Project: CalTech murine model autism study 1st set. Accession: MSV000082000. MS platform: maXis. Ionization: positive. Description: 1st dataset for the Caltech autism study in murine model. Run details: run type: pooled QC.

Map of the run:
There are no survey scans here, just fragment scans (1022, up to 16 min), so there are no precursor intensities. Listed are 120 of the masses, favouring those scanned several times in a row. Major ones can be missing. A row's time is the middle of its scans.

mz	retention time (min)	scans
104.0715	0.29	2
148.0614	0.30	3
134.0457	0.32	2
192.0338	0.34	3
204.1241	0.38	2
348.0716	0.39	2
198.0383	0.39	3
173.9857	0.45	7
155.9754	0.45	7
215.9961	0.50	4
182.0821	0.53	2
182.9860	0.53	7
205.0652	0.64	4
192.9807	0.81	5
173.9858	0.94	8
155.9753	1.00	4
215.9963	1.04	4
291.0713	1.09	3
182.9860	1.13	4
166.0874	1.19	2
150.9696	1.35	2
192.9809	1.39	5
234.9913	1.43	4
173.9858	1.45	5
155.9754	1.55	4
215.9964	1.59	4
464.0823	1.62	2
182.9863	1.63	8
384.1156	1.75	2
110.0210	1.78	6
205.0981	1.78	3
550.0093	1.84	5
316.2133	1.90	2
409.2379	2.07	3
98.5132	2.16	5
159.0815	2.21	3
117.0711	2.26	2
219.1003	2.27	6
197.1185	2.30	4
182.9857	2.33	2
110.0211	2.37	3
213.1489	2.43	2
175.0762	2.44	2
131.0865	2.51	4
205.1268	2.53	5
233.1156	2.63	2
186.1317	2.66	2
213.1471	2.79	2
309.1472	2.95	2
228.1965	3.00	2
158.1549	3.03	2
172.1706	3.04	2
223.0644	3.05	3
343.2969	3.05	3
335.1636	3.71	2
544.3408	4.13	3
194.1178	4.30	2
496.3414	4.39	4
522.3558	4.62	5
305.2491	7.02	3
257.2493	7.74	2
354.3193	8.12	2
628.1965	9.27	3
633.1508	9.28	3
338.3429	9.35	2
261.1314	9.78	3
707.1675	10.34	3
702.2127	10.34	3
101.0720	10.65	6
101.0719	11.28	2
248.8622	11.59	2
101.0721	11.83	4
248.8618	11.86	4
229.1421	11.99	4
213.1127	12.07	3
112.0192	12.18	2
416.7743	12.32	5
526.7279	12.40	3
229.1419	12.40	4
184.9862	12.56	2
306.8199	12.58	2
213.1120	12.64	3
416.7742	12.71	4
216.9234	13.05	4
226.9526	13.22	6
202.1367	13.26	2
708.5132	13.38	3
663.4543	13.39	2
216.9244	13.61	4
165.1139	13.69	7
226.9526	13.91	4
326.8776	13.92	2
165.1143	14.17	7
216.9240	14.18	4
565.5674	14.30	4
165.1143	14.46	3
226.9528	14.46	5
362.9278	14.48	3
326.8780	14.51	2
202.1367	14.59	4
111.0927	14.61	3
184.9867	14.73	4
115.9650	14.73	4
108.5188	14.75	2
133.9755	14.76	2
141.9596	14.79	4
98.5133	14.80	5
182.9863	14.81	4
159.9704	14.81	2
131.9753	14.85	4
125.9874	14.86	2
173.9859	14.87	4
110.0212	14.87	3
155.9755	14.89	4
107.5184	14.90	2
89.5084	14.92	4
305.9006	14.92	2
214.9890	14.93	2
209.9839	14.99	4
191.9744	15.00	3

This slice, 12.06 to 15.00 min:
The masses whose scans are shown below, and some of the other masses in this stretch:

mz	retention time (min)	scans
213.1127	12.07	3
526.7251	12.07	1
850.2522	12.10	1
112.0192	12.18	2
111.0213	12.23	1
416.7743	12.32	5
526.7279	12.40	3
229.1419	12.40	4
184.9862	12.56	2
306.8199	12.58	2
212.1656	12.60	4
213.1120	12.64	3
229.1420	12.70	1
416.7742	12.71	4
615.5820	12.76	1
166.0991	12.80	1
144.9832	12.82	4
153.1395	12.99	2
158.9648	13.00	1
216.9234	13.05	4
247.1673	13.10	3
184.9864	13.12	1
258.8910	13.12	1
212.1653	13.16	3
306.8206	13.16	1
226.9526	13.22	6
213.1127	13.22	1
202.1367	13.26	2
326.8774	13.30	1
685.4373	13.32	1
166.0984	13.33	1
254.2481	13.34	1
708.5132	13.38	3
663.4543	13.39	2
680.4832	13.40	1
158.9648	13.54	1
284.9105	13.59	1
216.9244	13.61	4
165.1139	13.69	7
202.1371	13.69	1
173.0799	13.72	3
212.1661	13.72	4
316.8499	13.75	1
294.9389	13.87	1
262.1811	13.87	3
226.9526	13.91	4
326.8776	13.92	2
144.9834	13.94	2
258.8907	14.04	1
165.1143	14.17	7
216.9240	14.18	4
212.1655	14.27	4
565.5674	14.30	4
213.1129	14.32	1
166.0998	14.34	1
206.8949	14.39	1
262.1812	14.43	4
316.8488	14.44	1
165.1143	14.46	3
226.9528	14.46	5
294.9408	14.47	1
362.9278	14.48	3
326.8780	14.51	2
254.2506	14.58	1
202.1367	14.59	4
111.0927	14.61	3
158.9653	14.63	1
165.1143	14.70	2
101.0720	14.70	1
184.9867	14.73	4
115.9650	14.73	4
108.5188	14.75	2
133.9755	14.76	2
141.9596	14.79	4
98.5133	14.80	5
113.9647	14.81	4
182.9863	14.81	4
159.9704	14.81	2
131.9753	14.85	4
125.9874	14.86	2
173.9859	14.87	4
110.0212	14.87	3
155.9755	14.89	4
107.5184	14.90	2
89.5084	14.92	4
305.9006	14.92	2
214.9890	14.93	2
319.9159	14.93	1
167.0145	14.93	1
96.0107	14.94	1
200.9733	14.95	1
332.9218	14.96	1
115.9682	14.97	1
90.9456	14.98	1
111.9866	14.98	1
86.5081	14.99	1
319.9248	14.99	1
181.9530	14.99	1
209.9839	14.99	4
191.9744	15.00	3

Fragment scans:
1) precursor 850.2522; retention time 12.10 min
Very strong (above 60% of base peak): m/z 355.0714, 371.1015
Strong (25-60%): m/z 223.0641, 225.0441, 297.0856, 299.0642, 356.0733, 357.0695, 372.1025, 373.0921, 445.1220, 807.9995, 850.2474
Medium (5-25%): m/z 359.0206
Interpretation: Reads as siloxane background ion. A better scan would help confirm this. (p = 0.93)

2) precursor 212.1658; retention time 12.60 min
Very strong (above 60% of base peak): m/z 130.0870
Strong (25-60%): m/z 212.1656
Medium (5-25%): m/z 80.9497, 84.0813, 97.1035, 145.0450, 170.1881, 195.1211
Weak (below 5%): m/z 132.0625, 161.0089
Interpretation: Ion C12H22NO2+, likely [M+H]+ of C12H21NO2; structure open. A better scan would help confirm this. (p = 0.86).
Ranked candidates for C12H21NO2 [M+H]+:
  1-(cyclohexylamino)cyclopentane-1-carboxylic acid, O=C(O)C1(NC2CCCCC2)CCCC1 (18%)
  1-cyclohexylpiperidine-4-carboxylic acid, O=C(O)C1CCN(C2CCCCC2)CC1 (8%)
  none of these (74%)
Annotated peaks:
  m/z 212.1656 C12H22NO2+ precursor
  m/z 130.0870 C6H12NO2+ (loss of C6H10)
  m/z 84.0813 C5H10N+

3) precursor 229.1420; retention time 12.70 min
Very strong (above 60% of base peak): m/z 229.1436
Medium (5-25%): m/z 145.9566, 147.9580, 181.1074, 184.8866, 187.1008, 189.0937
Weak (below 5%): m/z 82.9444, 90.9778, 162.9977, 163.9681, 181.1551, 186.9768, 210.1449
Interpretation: Ion formula probably C12H21O4+. A better scan would help confirm this.

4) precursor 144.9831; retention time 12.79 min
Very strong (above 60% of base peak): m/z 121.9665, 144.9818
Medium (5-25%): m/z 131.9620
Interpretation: Reads as inorganic or metal-containing ion. (p = 0.80)

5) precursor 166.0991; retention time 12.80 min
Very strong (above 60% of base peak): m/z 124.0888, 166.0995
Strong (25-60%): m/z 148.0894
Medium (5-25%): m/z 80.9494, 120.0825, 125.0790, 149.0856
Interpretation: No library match. Formula: undetermined. Mass differences fit H2O to 148.0894, C2H2O to 124.0888.

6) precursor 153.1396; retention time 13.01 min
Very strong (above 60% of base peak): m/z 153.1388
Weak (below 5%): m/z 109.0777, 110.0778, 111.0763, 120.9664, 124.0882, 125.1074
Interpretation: Ion formula probably C9H17N2+. A better scan would help confirm this.

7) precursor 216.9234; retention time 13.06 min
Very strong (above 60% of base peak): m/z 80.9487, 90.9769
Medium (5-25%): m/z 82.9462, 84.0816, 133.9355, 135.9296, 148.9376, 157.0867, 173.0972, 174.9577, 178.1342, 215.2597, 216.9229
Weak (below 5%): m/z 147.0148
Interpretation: Likely salt cluster ion: C2H2O4ClNa4+. A better scan would help confirm this. (p = 0.95)

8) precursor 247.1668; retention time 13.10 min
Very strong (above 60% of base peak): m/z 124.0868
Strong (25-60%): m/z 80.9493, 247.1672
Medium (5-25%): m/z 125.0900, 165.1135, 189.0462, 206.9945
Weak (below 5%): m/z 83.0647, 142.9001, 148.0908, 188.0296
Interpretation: Ion formula probably C12H19N6+. A better scan would help confirm this. (p = 0.90).
Annotated peaks:
  m/z 247.1672 C12H19N6+ precursor
  m/z 165.1135 C8H13N4+ (loss of C4H6N2)
  m/z 124.0868 C6H10N3+

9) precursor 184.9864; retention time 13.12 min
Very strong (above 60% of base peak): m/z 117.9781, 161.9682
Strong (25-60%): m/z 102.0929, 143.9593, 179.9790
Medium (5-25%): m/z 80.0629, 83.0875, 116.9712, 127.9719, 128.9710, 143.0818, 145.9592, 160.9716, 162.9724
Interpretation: Reads as inorganic or metal-containing ion. (p = 0.80)

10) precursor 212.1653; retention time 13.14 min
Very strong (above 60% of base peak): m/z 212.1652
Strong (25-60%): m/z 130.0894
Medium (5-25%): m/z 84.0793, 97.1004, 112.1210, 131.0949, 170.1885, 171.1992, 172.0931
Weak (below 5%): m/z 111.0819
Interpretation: Ion formula C12H22NO2+; adduct and structure open. A better scan would help confirm this.

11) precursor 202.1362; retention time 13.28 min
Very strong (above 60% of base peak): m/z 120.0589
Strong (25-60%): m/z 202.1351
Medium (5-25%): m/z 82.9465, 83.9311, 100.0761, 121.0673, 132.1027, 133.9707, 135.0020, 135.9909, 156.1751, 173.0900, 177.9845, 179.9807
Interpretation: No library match. Formula: undetermined.

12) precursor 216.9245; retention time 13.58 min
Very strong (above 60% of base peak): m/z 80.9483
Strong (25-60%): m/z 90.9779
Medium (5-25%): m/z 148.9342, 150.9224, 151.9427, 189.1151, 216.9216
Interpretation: Likely salt cluster ion: C2O2ClF3Na3+. (p = 0.97)

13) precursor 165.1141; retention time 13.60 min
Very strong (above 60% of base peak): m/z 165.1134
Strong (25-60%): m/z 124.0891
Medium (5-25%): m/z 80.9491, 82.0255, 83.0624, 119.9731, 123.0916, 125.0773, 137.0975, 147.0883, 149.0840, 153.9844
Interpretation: Ion formula probably C8H13N4+. A better scan would help confirm this.

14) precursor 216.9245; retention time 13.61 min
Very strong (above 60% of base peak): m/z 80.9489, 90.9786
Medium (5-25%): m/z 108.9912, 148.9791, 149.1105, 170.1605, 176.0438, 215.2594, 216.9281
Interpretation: Likely salt cluster ion: C2O2ClF3Na3+. A better scan would help confirm this. (p = 0.95)

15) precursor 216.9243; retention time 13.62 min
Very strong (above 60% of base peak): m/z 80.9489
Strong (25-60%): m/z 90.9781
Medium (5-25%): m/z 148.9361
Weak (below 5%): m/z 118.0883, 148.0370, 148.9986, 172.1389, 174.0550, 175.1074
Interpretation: Likely salt cluster ion: C2O2ClF3Na3+. (p = 0.97)

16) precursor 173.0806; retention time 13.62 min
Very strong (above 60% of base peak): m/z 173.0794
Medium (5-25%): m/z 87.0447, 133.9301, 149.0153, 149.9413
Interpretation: Ion formula probably C8H13O4+.

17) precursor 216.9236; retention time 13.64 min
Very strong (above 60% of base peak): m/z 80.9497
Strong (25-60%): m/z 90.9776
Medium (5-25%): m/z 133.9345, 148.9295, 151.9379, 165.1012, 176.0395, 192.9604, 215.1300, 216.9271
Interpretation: Likely salt cluster ion: C2H2O4ClNa4+. (p = 0.97)

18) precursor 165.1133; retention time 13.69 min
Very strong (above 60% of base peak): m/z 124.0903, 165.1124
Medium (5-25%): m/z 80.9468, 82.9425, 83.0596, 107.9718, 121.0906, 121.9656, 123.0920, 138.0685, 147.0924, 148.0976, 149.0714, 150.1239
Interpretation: Ion formula probably C8H13N4+. A better scan would help confirm this. Some main peaks are unassigned, so the spectrum may be mixed.

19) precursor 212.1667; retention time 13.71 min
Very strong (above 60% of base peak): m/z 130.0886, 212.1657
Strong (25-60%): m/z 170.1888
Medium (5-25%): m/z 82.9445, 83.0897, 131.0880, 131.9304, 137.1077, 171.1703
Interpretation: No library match. Formula: undetermined.

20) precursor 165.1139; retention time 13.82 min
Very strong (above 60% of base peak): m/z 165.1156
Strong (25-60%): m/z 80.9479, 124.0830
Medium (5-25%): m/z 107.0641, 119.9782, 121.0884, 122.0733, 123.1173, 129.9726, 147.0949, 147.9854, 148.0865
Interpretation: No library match. Formula: undetermined. Mass differences fit NH3 to 148.0865.

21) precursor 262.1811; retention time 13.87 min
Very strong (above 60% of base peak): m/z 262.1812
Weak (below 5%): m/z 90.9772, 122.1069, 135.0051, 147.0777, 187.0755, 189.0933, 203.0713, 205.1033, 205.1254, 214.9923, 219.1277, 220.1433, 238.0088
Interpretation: Ion formula probably C16H24NO2+. A better scan would help confirm this.

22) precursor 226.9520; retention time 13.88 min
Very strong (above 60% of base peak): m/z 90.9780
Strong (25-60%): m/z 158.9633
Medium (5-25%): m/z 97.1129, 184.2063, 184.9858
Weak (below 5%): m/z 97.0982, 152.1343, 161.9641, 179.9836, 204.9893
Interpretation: Reads as salt cluster ion. (p = 0.97)

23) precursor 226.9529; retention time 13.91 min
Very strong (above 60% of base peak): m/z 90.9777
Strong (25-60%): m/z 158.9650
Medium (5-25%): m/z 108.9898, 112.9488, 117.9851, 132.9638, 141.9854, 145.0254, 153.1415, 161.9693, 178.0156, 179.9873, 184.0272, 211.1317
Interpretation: Reads as salt cluster ion. A better scan would help confirm this. (p = 0.93)

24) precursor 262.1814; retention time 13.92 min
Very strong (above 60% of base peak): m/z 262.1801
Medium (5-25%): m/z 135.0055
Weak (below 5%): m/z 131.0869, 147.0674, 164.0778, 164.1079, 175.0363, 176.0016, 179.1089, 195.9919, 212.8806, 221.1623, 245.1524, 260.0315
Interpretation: Ion formula probably C16H24NO2+. A better scan would help confirm this.

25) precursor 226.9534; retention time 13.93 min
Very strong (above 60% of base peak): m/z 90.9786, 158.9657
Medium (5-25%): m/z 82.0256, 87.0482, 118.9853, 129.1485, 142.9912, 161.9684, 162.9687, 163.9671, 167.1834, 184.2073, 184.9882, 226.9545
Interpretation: Reads as salt cluster ion. A better scan would help confirm this. (p = 0.78)

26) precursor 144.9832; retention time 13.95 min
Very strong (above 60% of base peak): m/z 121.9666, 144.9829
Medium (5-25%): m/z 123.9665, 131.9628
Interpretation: Reads as inorganic or metal-containing ion. (p = 0.80)

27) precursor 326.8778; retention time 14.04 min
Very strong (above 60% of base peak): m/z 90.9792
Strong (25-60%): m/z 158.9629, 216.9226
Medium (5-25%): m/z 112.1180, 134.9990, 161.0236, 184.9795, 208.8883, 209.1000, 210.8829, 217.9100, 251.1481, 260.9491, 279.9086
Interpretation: Likely salt cluster ion: C2H4O4Cl2F3Na3K+. A better scan would help confirm this. (p = 0.92)

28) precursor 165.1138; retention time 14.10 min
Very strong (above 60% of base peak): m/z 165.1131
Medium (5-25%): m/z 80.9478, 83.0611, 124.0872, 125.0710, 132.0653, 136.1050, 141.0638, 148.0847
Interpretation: Ion formula probably C8H13N4+. A better scan would help confirm this.

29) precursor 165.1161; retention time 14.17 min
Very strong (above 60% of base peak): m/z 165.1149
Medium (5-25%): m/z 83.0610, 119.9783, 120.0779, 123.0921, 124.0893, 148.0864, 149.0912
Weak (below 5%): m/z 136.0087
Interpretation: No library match. Formula: undetermined.

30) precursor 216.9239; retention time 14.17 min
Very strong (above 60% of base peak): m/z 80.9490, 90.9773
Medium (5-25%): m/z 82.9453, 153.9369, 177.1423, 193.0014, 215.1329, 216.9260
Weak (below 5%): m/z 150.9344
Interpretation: Likely salt cluster ion: C2O2ClF3Na3+. (p = 0.97)

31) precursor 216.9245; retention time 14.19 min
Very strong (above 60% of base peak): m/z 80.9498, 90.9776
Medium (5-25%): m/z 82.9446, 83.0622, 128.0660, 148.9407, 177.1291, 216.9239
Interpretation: Likely salt cluster ion: C2O2ClF3Na3+. (p = 0.97)

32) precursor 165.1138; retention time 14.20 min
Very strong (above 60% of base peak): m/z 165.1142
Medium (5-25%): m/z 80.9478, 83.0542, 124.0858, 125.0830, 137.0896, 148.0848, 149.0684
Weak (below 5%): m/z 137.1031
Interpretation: Ion formula probably C8H13N4+. A better scan would help confirm this.

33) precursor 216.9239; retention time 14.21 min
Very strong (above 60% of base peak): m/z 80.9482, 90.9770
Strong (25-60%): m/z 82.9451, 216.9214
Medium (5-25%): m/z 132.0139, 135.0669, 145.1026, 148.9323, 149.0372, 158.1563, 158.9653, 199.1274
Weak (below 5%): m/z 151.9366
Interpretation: Likely salt cluster ion: C2H2O4ClNa4+. (p = 0.97)

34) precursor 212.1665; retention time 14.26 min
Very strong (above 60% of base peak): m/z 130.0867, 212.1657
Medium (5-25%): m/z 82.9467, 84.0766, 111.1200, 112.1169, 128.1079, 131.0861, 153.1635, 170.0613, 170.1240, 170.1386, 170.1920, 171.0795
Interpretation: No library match. Formula: undetermined.

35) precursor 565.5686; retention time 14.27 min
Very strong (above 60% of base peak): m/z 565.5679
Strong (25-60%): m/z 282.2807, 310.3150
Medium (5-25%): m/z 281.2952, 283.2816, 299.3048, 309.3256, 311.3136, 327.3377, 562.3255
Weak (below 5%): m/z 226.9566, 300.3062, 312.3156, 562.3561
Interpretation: Ion formula C36H73N2O2+; adduct and structure open. A better scan would help confirm this.

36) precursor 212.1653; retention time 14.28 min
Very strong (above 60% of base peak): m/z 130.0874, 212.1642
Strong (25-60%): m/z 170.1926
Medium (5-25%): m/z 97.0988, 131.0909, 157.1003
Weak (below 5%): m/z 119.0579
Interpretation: Ion formula C12H22NO2+; adduct and structure open. A better scan would help confirm this.

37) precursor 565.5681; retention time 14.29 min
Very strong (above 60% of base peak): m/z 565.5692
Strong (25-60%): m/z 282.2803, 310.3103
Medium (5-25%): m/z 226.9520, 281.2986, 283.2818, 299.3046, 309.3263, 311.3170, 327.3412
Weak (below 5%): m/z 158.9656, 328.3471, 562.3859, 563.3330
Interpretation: Ion formula C36H73N2O2+; adduct and structure open. A better scan would help confirm this.

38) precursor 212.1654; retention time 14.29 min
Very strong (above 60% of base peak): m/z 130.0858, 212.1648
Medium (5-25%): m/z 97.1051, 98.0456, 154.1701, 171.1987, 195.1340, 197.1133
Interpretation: Ion formula probably C12H22NO2+. (p = 0.80).
Annotated peaks:
  m/z 212.1648 C12H22NO2+ precursor
  m/z 130.0858 C6H12NO2+ (loss of C6H10)

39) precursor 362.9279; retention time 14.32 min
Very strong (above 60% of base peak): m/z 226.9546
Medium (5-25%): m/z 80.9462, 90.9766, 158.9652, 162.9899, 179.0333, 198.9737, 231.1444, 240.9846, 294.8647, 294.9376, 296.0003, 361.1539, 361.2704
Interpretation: Reads as salt cluster ion. A better scan would help confirm this. (p = 0.68)

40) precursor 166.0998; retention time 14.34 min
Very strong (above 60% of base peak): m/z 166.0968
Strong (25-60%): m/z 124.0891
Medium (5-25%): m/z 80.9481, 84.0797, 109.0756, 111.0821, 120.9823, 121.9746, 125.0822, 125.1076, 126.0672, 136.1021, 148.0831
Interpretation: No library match. Formula: undetermined. Mass differences fit C2H2O to 124.0891.

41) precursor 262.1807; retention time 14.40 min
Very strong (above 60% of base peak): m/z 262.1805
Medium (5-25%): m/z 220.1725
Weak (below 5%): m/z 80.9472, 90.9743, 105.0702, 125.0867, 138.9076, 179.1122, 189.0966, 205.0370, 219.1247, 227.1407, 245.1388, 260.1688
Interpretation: Ion formula probably C16H24NO2+. A better scan would help confirm this.

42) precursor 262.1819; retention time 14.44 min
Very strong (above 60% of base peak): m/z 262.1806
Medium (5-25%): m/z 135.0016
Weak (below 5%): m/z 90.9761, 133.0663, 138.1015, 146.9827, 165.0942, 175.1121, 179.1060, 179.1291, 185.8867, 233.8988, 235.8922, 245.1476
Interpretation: Ion formula probably C16H24NO2+. A better scan would help confirm this.

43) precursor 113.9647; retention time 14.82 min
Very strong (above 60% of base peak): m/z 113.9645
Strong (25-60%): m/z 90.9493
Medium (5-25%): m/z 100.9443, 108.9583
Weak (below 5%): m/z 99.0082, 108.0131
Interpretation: Likely iron adduct ion: FeC2H4NO+. (p = 0.96)

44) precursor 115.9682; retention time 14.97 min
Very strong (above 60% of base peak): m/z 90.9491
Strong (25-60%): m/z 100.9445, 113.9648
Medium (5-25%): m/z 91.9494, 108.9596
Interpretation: Reads as inorganic or metal-containing ion. (p = 0.80)

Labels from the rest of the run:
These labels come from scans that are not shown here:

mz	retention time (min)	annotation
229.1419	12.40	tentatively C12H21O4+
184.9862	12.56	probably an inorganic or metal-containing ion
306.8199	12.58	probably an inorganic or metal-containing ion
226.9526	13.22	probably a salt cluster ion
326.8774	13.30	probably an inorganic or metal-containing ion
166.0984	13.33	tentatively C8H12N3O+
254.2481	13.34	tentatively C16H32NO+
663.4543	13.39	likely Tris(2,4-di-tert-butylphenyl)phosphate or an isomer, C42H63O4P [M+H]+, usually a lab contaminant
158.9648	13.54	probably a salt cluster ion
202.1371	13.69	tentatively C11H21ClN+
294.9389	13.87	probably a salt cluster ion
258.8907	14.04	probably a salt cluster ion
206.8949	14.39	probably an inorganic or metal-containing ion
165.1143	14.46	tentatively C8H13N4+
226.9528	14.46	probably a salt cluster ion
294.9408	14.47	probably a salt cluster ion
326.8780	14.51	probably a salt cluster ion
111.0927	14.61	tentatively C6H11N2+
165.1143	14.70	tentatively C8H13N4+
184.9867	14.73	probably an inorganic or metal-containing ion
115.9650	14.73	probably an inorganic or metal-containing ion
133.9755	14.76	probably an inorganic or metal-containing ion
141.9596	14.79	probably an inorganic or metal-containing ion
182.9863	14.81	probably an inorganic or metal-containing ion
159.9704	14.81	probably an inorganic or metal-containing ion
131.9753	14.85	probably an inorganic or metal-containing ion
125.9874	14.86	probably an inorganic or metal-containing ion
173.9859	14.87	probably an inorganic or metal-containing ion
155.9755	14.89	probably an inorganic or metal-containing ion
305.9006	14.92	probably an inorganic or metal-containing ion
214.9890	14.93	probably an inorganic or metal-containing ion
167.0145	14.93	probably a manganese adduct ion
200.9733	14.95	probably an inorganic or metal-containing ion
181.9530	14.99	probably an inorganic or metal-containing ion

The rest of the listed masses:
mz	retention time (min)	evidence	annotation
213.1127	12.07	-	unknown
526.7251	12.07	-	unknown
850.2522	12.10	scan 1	probably a siloxane background ion
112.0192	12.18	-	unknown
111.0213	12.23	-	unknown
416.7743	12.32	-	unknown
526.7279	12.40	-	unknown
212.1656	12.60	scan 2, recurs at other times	probably C12H21NO2 [M+H]+ (perhaps background, or a peak's tail)
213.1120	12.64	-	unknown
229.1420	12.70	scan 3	tentatively C12H21O4+
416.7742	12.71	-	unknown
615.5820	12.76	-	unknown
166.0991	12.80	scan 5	unknown
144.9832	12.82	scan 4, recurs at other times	probably an inorganic or metal-containing ion (perhaps background, or a peak's tail)
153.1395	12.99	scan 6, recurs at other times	tentatively C9H17N2+ (perhaps background, or a peak's tail)
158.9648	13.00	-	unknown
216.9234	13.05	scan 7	probably a salt cluster ion
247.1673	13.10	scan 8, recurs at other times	tentatively C12H19N6+ (perhaps background, or a peak's tail)
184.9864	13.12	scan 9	probably an inorganic or metal-containing ion
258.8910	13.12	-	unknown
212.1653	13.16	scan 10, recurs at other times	probably C12H22NO2+ (perhaps background, or a peak's tail)
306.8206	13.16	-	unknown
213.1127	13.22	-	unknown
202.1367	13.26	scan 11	unknown
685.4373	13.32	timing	probably [M+Na]+ of the molecule that gives 663.4543 (likely Tris(2,4-di-tert-butylphenyl)phosphate or an isomer), usually a lab contaminant
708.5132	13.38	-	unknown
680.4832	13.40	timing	probably [M+NH4]+ of the molecule that gives 663.4543 (likely Tris(2,4-di-tert-butylphenyl)phosphate or an isomer), usually a lab contaminant
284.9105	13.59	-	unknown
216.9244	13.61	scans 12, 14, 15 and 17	probably a salt cluster ion
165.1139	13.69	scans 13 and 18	tentatively C8H13N4+
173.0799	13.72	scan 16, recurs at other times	tentatively C8H13O4+ (perhaps background, or a peak's tail)
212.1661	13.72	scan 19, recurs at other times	unknown (perhaps background, or a peak's tail)
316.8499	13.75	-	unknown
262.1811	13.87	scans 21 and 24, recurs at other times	tentatively C16H24NO2+ (perhaps background, or a peak's tail)
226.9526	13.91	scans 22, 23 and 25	probably a salt cluster ion
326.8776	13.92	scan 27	probably a salt cluster ion
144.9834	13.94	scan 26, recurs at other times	probably an inorganic or metal-containing ion (perhaps background, or a peak's tail)
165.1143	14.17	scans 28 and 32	tentatively C8H13N4+
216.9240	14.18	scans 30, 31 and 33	probably a salt cluster ion
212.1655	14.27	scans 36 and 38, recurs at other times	probably C12H22NO2+ (perhaps background, or a peak's tail)
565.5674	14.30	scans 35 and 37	probably C36H73N2O2+
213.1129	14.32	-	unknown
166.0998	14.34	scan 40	unknown
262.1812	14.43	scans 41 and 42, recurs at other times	tentatively C16H24NO2+ (perhaps background, or a peak's tail)
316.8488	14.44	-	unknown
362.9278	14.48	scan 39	probably a salt cluster ion
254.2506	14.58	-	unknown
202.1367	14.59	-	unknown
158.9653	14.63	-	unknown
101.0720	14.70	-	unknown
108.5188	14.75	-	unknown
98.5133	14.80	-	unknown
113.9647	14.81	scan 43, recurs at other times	probably an iron adduct ion (perhaps background, or a peak's tail)
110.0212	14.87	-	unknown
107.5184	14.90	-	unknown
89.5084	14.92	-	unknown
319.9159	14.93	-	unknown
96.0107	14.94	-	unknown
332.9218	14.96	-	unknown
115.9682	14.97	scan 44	probably an inorganic or metal-containing ion
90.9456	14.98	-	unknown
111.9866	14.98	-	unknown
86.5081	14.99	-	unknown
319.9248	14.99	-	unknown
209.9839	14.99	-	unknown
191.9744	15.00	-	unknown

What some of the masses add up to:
- At 13.39 min, 3 masses probably come from one molecule, likely Tris(2,4-di-tert-butylphenyl)phosphate or an isomer (C42H63O4P), usually a lab contaminant: 663.4543 [M+H]+, 685.4373 [M+Na]+ and 680.4832 [M+NH4]+.